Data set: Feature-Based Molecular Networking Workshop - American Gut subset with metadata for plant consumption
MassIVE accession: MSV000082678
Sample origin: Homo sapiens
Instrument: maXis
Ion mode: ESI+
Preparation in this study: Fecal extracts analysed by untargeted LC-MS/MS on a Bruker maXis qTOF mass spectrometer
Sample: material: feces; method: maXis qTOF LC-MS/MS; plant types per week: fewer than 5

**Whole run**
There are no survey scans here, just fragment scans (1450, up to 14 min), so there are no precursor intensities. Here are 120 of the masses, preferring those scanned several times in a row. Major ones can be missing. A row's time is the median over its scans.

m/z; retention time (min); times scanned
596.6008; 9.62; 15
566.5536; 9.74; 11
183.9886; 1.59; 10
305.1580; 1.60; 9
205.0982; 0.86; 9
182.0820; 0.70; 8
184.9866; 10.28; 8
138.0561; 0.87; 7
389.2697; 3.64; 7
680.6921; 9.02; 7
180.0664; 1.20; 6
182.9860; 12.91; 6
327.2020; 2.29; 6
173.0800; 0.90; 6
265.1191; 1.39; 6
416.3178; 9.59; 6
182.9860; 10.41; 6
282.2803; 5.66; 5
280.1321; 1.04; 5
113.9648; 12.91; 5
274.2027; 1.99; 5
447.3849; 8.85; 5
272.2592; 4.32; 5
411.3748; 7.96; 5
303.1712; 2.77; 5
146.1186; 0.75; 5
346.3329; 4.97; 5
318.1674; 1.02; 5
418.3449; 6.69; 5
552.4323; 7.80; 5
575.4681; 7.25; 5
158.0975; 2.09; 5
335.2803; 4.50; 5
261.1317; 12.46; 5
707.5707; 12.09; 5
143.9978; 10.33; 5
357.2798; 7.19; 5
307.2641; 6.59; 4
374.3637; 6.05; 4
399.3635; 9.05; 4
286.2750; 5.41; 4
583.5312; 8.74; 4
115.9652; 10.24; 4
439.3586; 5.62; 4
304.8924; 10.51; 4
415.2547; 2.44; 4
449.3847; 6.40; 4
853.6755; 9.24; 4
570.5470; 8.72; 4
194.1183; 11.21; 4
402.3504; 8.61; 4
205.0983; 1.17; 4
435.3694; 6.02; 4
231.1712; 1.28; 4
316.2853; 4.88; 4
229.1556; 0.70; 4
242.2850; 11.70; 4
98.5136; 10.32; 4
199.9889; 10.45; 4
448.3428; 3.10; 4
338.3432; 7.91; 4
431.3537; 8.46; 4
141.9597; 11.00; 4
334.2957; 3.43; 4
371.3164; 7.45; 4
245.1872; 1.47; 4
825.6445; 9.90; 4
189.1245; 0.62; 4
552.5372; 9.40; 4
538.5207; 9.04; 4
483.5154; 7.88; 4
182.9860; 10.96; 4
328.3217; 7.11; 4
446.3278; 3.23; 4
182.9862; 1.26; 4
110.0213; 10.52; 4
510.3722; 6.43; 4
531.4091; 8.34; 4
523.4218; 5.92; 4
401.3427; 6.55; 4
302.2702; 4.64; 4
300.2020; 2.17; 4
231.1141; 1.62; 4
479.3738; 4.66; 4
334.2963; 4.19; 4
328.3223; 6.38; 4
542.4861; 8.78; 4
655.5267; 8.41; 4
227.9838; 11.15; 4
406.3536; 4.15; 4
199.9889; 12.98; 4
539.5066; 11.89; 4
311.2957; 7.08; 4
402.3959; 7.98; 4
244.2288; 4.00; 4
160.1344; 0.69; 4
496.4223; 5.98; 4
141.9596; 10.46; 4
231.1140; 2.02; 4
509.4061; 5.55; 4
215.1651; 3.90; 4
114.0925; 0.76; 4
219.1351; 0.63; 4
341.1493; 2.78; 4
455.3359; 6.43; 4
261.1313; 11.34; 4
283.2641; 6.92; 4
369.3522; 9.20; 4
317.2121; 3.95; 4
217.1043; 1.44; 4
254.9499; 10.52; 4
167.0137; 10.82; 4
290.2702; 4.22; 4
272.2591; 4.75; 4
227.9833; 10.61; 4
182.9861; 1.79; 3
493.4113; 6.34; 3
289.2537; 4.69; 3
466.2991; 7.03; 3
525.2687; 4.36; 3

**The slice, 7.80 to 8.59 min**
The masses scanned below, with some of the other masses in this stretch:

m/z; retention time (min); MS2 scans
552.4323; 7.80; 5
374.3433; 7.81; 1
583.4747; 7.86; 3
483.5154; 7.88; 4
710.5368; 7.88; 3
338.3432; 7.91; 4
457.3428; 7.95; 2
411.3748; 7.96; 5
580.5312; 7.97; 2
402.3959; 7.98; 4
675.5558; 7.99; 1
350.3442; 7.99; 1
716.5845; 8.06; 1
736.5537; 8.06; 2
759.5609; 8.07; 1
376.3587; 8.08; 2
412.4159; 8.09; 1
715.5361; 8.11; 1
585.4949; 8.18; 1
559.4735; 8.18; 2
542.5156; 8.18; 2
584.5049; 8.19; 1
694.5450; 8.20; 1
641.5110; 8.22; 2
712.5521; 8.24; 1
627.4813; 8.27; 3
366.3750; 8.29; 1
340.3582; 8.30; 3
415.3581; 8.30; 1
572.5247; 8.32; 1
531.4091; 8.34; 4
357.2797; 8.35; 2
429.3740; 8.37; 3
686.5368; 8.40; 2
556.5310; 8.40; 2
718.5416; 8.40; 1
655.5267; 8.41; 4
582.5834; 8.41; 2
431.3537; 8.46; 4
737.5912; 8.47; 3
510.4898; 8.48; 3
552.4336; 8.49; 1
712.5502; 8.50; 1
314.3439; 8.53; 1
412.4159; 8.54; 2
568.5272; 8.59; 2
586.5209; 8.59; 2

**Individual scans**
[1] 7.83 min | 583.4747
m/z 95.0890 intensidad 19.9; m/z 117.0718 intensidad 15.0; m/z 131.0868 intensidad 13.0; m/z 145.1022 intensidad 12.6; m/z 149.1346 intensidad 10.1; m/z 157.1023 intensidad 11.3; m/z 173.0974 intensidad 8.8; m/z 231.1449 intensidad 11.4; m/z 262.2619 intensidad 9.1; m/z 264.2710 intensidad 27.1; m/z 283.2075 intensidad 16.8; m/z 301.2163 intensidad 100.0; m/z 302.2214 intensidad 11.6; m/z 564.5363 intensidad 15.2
Best ion formula, uncertain: C38H63O4+. Estimated probability 0.82.
Peak assignments:
131.0868 = C10H11+
145.1022 = C11H13+
157.1023 = C12H13+
173.0974 = C12H13O+
283.2075 = C20H27O+
301.2163 = C20H29O2+

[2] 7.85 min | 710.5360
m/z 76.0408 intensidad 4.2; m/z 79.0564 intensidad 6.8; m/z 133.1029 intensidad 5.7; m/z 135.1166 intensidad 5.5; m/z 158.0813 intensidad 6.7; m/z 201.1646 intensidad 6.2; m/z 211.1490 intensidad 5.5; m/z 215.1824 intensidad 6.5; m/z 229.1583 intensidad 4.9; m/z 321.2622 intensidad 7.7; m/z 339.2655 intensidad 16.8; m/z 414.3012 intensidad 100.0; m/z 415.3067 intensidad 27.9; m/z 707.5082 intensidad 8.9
Likely formula C44H71NO6 ([M+H]+, ion C44H72NO6+). Estimated probability 0.88. Likely class: Steroids and steroid derivatives. A better scan would help confirm this.
Peak assignments:
133.1029 = C10H13+
158.0813 = C7H12NO3+
201.1646 = C15H21+
211.1490 = C16H19+
414.3012 = C26H40NO3+
Structure candidates for C44H71NO6 [M+H]+, most likely first:
CCCCCC=CCC=CCCCCCCCC(=O)OC1CCC2(C)C(CCC3C2CC(=O)C2(C)C(C(C)CCC(=O)NCC(=O)O)CCC32)C1 (in silico): 0.13
something else: 0.87

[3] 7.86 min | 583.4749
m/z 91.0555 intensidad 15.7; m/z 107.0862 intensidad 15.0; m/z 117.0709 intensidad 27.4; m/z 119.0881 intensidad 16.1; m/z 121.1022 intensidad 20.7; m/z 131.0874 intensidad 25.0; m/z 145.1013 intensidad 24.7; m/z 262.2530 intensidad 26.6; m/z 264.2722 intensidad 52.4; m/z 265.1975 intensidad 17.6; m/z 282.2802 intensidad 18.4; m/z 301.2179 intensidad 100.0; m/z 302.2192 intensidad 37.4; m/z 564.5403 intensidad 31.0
Best ion formula, uncertain: C38H63O4+. Estimated probability 0.82.
Peak assignments:
91.0555 = C7H7+
107.0862 = C8H11+
117.0709 = C9H9+
121.1022 = C9H13+
145.1013 = C11H13+
265.1975 = C20H25+
301.2179 = C20H29O2+

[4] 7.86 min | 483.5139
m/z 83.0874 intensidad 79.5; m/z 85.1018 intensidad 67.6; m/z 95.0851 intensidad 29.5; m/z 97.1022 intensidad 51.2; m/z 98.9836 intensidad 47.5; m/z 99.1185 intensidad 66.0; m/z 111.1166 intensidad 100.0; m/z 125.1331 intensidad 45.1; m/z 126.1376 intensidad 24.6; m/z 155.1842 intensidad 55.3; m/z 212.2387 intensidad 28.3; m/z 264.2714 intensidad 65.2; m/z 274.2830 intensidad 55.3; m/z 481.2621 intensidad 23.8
By mass alone: 125.1331 C9H17+, 111.1166 C8H15+, 97.1022 C7H13+, 95.0851 C7H11+, 85.1018 C6H13+.

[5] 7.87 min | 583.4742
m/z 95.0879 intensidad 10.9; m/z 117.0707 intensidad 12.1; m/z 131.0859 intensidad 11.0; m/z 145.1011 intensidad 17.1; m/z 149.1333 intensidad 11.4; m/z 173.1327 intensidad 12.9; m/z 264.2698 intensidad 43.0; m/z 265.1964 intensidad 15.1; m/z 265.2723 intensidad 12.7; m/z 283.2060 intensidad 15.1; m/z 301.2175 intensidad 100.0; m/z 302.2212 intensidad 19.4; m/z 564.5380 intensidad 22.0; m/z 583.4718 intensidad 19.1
Best ion formula, uncertain: C38H63O4+. Estimated probability 0.83.
Peak assignments:
117.0707 = C9H9+
131.0859 = C10H11+
145.1011 = C11H13+
149.1333 = C11H17+
173.1327 = C13H17+
265.1964 = C20H25+
283.2060 = C20H27O+
301.2175 = C20H29O2+
583.4718 = C38H63O4+ (precursor)

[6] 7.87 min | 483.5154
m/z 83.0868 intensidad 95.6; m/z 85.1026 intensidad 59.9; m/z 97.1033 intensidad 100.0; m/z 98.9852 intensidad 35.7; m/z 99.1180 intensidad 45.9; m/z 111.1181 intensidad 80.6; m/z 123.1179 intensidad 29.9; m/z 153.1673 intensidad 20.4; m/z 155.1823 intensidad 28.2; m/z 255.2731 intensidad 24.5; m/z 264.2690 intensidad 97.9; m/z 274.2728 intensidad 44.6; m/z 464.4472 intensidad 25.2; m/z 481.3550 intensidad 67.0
By mass alone: 123.1179 C9H15+, 111.1181 C8H15+, 99.1180 C7H15+, 85.1026 C6H13+, 83.0868 C6H11+.

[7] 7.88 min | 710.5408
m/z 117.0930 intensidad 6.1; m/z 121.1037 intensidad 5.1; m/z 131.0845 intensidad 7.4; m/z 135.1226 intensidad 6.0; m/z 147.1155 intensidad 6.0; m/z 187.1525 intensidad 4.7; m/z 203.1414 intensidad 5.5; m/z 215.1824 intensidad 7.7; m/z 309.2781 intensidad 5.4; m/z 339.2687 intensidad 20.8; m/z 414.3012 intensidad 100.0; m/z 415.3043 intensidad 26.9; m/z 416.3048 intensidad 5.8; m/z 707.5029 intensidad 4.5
Likely formula C44H71NO6 ([M+H]+, ion C44H72NO6+). Estimated probability 0.81. Likely class: Steroids and steroid derivatives. A better scan would help confirm this.
Peak assignments:
339.2687 = C24H35O+
414.3012 = C26H40NO3+
Structure candidates for C44H71NO6 [M+H]+, most likely first:
CCCCCC=CCC=CCCCCCCCC(=O)OC1CCC2(C)C(CCC3C2CC(=O)C2(C)C(C(C)CCC(=O)NCC(=O)O)CCC32)C1 (in silico): 0.13
something else: 0.87

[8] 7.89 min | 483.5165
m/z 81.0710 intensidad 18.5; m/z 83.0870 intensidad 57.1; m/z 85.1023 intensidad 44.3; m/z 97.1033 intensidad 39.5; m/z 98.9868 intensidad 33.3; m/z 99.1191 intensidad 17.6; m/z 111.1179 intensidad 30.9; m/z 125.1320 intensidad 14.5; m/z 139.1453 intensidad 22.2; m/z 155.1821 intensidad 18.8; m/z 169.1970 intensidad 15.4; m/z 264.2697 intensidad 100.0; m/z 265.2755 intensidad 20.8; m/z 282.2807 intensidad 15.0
By mass alone: 169.1970 C12H25+, 111.1179 C8H15+, 85.1023 C6H13+, 83.0870 C6H11+, 81.0710 C6H9+.

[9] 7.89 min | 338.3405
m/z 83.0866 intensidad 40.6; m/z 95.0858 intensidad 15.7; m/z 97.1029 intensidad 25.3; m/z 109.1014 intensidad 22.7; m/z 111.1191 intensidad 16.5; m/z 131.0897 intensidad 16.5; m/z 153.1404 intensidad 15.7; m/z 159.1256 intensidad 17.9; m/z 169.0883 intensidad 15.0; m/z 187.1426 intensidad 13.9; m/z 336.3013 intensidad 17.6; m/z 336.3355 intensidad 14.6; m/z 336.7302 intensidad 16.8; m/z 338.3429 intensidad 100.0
By mass alone: 109.1014 C8H13+, 95.0858 C7H11+, 83.0866 C6H11+.

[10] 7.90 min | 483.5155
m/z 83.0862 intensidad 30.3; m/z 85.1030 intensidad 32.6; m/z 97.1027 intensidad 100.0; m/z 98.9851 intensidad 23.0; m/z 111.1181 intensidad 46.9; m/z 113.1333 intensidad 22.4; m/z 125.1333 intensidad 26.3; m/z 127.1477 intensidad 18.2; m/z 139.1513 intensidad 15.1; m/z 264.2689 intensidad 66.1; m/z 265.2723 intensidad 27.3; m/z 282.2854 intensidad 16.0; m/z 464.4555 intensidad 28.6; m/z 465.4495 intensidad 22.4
Best ion formula, uncertain: C32H67O2+.

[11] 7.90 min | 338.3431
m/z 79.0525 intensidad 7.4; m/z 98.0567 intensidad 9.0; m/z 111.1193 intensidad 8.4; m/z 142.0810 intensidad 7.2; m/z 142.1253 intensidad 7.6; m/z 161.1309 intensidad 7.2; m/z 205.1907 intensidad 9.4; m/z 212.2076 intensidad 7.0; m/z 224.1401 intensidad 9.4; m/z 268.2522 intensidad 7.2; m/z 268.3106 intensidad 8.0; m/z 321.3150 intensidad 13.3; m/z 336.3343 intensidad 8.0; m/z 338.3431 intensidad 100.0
No annotation.

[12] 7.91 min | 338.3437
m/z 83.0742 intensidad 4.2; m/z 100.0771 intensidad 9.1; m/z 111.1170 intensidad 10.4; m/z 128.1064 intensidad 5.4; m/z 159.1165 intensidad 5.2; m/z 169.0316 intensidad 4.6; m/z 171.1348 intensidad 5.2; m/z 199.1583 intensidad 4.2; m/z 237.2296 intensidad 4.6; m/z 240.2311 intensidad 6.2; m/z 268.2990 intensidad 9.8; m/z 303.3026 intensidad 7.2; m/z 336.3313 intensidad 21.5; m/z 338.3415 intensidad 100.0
Best ion formula, uncertain: C22H44NO+. This spectrum alone may not be enough to confirm it.

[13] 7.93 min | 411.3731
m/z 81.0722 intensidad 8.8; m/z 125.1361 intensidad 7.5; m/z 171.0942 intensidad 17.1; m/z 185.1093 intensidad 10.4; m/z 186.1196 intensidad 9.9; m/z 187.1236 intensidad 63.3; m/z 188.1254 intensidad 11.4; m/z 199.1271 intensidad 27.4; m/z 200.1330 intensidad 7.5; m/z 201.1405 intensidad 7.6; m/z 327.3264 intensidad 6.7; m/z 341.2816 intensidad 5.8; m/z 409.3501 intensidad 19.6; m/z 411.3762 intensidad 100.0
Best ion formula, uncertain: C28H47N2+. A better scan would help confirm this.

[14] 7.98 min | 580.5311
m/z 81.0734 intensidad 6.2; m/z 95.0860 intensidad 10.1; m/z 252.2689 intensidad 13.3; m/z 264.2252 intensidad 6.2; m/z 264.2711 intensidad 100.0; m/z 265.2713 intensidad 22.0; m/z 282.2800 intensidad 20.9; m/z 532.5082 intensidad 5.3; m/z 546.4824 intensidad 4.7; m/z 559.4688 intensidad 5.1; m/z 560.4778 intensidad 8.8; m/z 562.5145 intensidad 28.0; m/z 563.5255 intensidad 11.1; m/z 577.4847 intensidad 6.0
Likely formula C36H69NO4 ([M+H]+, ion C36H70NO4+). Estimated probability 0.87. Likely class: Sphingolipids.
Peak assignments:
95.0860 = C7H11+
252.2689 = C17H34N+
264.2711 = C18H34N+
282.2800 = C18H36NO+

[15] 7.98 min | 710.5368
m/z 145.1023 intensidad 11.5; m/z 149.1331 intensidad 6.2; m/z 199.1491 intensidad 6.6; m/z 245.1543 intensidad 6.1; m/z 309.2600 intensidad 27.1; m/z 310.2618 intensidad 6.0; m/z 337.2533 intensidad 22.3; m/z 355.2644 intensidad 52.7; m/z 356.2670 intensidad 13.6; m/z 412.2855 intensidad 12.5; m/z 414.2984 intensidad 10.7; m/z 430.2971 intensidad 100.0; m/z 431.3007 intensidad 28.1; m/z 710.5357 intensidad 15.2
Likely formula C44H71NO6 ([M+H]+, ion C44H72NO6+). Estimated probability 0.94. Likely class: Steroids and steroid derivatives.
Peak assignments:
145.1023 = C11H13+
149.1331 = C11H17+
199.1491 = C15H19+
245.1543 = C16H21O2+
309.2600 = C23H33+
337.2533 = C24H33O+
355.2644 = C24H35O2+
412.2855 = C26H38NO3+
430.2971 = C26H40NO4+
710.5357 = C44H72NO6+ (precursor)
Structure candidates for C44H71NO6 [M+H]+, most likely first:
CCCCCC=CCC=CCCCCCCCC(=O)OC1CCC2(C)C(CCC3C2CC(=O)C2(C)C(C(C)CCC(=O)NCC(=O)O)CCC32)C1 (in silico): 0.17
something else: 0.83

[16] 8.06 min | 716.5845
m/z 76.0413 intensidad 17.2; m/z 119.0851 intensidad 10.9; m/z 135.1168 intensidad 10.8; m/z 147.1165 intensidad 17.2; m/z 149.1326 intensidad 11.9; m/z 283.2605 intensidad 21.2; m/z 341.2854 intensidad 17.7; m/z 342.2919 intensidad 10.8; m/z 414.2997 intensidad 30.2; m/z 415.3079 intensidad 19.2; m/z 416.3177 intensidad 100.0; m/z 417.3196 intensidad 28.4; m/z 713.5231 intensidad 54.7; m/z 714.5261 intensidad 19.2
Likely formula C44H77NO6 ([M+H]+, ion C44H78NO6+). Estimated probability 0.83.
Peak assignments:
135.1168 = C10H15+
149.1326 = C11H17+
341.2854 = C24H37O+
342.2919 = C24H38O+•
415.3079 = C23H43O6+
416.3177 = C26H42NO3+
Structure candidates for C44H77NO6 [M+H]+, most likely first:
CCCCCCC(O)CCCCCCCCCCC(=O)OC1CCC2(C)C(CCC3C2CCC2(C)C(C(C)CCC(=O)NCC(=O)O)CCC32)C1 (in silico): 0.14
CCCCCCC(O)CCCCCCCCCCC(=O)OC1CC2C(CCC3CCCCC32C)C2CCC(C(C)CCC(=O)NCC(=O)O)C12C (in silico): 0.05
something else: 0.81

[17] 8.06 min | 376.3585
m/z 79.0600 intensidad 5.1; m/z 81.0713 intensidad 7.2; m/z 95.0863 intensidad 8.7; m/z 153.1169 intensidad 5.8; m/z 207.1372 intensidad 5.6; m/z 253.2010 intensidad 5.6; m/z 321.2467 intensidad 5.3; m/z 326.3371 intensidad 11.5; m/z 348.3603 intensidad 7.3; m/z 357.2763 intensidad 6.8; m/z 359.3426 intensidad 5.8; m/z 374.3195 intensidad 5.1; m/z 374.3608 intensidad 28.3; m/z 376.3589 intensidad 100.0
By mass alone: 95.0863 C7H11+, 81.0713 C6H9+.

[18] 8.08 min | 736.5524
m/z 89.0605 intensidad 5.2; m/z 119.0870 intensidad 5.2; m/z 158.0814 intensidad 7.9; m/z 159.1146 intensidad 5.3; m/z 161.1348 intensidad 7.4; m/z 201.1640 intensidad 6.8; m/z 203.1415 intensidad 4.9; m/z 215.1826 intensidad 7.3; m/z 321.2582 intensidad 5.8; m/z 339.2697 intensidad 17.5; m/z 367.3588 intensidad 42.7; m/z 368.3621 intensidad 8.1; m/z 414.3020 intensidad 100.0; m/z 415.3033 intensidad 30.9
[M+H]+ of C46H73NO6; a weak lead is CCC=CCC=CCC=CCC=CCCCCCCC(=O)OC1CCC2(C)C(CCC3C2CC(O)C2(C)C(C(C)CCC(=O)NCC(=O)O)CCC32)C1 or something close to it. Estimated probability 0.53. Likely class: Steroids and steroid derivatives.
Peak assignments:
119.0870 = C9H11+
158.0814 = C7H12NO3+
201.1640 = C15H21+
321.2582 = C24H33+
339.2697 = C24H35O+
367.3588 = C24H47O2+
414.3020 = C26H40NO3+

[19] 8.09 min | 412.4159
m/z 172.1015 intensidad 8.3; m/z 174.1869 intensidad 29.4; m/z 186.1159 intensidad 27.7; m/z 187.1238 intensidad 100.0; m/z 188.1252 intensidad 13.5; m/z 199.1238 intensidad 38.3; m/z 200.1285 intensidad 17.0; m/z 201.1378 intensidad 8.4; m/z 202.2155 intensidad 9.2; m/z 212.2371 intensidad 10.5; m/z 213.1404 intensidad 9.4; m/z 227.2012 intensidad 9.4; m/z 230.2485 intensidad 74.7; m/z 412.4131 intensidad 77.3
Best ion formula, uncertain: C26H54NO2+.

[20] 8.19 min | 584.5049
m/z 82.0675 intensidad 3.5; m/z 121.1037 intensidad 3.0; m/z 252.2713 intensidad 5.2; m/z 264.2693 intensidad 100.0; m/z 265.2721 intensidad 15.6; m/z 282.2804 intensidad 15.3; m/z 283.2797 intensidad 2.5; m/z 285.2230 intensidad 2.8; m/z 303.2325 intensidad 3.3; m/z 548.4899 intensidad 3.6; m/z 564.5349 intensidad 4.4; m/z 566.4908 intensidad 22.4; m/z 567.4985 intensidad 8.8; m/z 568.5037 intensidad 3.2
Candidate ion formulas, none certain: C38H66NO3+ 0.95. The first would be C38H65NO3 as [M+H]+. Assuming C38H66NO3+: assigned product ions: 282.2804 C18H36NO+, 264.2693 C18H34N+, 252.2713 C17H34N+.

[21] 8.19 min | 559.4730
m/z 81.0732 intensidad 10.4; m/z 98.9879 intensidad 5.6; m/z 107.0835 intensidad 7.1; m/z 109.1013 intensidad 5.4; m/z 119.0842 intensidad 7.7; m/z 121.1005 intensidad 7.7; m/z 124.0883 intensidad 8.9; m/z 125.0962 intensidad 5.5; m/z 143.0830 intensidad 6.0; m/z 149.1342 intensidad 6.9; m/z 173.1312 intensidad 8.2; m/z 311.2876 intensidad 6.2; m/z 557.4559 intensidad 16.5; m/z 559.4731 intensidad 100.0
Best ion formula, uncertain: C36H63O4+.

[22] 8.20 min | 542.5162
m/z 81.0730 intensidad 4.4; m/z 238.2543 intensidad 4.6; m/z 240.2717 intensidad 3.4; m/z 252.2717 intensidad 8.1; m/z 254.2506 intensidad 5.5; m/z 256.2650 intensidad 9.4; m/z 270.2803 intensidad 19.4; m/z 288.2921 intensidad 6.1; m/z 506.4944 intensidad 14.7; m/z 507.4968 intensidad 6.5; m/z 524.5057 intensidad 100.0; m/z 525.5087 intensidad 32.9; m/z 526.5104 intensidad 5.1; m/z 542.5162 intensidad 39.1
Likely formula C33H67NO4 ([M+H]+, ion C33H68NO4+). Estimated probability 0.97. Likely class: Sphingolipids.
Peak assignments:
238.2543 = C16H32N+
254.2506 = C16H32NO+
256.2650 = C16H34NO+
270.2803 = C17H36NO+
288.2921 = C17H38NO2+
506.4944 = C33H64NO2+ (loss of 2 H2O)
524.5057 = C33H66NO3+ (loss of H2O)
542.5162 = C33H68NO4+ (precursor)

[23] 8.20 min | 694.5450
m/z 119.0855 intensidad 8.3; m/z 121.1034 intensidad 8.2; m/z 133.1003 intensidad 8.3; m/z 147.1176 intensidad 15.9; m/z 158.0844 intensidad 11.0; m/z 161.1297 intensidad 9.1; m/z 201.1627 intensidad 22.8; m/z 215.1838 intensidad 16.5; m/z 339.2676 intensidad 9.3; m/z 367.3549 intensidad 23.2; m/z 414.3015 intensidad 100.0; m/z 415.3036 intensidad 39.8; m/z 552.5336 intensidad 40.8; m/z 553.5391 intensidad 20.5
By mass alone: 147.1176 C11H15+, 119.0855 C9H11+.

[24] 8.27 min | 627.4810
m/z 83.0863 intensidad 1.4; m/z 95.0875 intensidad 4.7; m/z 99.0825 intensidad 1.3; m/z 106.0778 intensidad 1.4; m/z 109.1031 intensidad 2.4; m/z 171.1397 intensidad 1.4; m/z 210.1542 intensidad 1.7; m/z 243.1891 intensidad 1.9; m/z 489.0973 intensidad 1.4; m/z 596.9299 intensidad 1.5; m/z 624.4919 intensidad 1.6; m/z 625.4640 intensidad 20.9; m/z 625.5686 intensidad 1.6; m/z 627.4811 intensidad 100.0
By mass alone: 171.1397 C10H19O2+, 83.0863 C6H11+.

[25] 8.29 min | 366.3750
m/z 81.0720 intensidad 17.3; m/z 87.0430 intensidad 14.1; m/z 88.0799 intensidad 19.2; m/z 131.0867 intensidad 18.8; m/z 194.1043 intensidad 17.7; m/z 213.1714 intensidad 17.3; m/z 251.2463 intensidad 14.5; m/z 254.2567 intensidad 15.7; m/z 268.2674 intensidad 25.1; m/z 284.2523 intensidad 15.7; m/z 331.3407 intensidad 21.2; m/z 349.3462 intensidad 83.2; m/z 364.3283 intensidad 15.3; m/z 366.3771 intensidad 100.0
Best ion formula, uncertain: C24H48NO+. A better scan would help confirm this.

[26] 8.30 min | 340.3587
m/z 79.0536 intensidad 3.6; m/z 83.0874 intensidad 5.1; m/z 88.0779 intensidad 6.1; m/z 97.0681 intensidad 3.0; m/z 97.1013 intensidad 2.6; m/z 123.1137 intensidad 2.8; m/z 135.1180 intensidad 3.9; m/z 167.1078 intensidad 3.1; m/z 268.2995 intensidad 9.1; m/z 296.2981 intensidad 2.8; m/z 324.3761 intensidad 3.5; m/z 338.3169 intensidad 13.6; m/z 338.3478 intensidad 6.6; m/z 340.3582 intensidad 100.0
By mass alone: 135.1180 C10H15+, 97.1013 C7H13+.

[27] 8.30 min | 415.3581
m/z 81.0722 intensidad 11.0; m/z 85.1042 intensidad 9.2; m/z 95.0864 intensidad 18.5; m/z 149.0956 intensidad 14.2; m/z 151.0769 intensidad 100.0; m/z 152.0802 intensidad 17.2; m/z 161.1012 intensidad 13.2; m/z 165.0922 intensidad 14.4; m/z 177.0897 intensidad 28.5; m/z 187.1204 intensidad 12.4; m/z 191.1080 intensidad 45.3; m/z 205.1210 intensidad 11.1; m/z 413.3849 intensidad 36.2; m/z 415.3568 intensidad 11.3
Ion formula C28H47O2+; adduct and structure open. Estimated probability 0.91. Likely class: Prenol lipids.
Peak assignments:
95.0864 = C7H11+
151.0769 = C9H11O2+
165.0922 = C10H13O2+
191.1080 = C12H15O2+
415.3568 = C28H47O2+ (precursor)
Structure candidates for C28H46O2 [M+H]+, most likely first:
CC(C)=CCCC(C)CCCC(C)CCCC1(C)CCc2cc(O)c(C)c(C)c2O1: 0.09
dehydro-gamma-tocopherol, Cc1c(O)cc2c(c1C)OC(C)(CCCC(C)CCCC(C)CCCC(C)C)C=C2: 0.09
CC(=CCCC1(C)CCc2cc(O)c(C)c(C)c2O1)CCCC(C)CCCC(C)C: 0.09
CC(=CCCC(C)CCCC1(C)CCc2cc(O)c(C)c(C)c2O1)CCCC(C)C: 0.05
CC(=CCCC(C)CCCC1(C)CCc2c(C)c(O)cc(C)c2O1)CCCC(C)C: 0.04
something else: 0.64

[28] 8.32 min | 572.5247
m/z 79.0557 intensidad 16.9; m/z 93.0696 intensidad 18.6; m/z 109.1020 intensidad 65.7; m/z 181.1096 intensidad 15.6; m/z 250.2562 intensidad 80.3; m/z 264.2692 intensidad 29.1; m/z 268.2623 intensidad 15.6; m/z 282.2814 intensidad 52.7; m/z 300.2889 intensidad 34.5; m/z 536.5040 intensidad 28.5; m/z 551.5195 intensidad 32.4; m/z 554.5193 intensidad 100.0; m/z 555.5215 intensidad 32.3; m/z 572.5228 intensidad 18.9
Ion formula C34H70NO5+; adduct and structure open.

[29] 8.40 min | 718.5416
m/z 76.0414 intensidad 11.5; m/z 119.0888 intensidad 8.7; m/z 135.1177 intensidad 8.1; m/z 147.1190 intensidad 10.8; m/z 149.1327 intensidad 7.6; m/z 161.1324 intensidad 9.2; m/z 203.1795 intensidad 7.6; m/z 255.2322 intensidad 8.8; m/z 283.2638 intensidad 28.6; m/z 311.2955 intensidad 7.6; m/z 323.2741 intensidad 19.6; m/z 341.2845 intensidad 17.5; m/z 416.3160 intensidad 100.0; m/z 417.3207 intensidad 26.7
[M+H]+ of C46H71NO5; a weak lead is CCC=CCC=CCC=CCC=CCC=CCCCC(=O)OC1CCC2(C)C(CCC3C2CCC2(C)C(C(C)CCC(=O)NCC(=O)O)CCC32)C1 or something close to it. Estimated probability 0.68. Likely class: Steroids and steroid derivatives.
Peak assignments:
135.1177 = C10H15+
149.1327 = C11H17+
161.1324 = C12H17+
203.1795 = C15H23+
255.2322 = C16H31O2+
283.2638 = C18H35O2+
311.2955 = C20H39O2+
323.2741 = C24H35+
341.2845 = C24H37O+
416.3160 = C26H42NO3+

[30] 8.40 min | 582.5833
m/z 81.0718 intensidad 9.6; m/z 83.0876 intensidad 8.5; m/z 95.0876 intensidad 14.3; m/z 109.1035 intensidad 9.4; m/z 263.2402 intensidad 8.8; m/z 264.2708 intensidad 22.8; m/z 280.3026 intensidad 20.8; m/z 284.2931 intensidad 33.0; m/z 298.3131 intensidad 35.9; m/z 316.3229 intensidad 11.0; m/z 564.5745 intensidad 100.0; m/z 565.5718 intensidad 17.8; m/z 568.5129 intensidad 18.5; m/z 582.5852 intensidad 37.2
Likely formula C37H75NO3 ([M+H]+, ion C37H76NO3+). Estimated probability 0.98. Likely class: Sphingolipids.
Peak assignments:
264.2708 = C18H34N+
280.3026 = C19H38N+
298.3131 = C19H40NO+
316.3229 = C19H42NO2+
564.5745 = C37H74NO2+ (loss of H2O)
582.5852 = C37H76NO3+ (precursor)

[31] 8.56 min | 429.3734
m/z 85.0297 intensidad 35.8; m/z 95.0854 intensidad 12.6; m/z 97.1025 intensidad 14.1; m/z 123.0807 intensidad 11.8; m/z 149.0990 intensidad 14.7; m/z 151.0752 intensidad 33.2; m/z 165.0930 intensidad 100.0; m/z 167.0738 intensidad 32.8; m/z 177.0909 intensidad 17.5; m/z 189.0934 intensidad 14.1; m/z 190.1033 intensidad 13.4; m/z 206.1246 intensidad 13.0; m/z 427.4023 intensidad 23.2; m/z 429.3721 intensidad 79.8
By mass alone: 97.1025 C7H13+, 95.0854 C7H11+, 85.0297 C4H5O2+.

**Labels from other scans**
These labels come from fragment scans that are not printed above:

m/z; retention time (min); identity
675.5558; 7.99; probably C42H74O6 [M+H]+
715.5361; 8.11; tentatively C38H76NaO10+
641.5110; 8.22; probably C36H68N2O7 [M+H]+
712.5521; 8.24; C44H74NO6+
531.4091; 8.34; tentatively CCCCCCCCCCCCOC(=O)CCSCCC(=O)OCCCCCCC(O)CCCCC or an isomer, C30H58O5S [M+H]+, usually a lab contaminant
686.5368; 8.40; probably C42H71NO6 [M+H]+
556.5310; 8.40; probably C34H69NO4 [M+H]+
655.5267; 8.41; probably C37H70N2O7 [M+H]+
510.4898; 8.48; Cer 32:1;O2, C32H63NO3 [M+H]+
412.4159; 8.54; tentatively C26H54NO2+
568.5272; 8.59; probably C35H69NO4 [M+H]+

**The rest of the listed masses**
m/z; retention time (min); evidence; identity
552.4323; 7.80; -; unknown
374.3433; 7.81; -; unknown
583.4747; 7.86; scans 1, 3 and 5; tentatively C38H63O4+
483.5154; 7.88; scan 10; tentatively C32H67O2+
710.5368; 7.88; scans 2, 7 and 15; probably C44H71NO6 [M+H]+
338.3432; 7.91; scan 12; tentatively C22H44NO+
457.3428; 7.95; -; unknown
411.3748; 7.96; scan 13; tentatively C28H47N2+
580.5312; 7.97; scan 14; probably C36H69NO4 [M+H]+
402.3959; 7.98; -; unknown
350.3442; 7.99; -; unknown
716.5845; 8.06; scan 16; probably C44H77NO6 [M+H]+
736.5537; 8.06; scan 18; tentatively CCC=CCC=CCC=CCC=CCCCCCCC(=O)OC1CCC2(C)C(CCC3C2CC(O)C2(C)C(C(C)CCC(=O)NCC(=O)O)CCC32)C1 or an isomer, C46H73NO6 [M+H]+
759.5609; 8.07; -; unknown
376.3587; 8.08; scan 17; unknown
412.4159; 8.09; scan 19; tentatively C26H54NO2+
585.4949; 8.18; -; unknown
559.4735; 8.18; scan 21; tentatively C36H63O4+
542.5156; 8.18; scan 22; probably C33H67NO4 [M+H]+
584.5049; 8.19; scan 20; unknown
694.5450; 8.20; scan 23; unknown
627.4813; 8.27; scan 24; unknown
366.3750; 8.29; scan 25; tentatively C24H48NO+
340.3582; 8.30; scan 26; unknown
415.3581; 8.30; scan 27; C28H47O2+
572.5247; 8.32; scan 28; probably C34H70NO5+
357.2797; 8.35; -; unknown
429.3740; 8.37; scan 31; unknown
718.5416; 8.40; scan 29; tentatively CCC=CCC=CCC=CCC=CCC=CCCCC(=O)OC1CCC2(C)C(CCC3C2CCC2(C)C(C(C)CCC(=O)NCC(=O)O)CCC32)C1 or an isomer, C46H71NO5 [M+H]+
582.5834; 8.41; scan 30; probably C37H75NO3 [M+H]+
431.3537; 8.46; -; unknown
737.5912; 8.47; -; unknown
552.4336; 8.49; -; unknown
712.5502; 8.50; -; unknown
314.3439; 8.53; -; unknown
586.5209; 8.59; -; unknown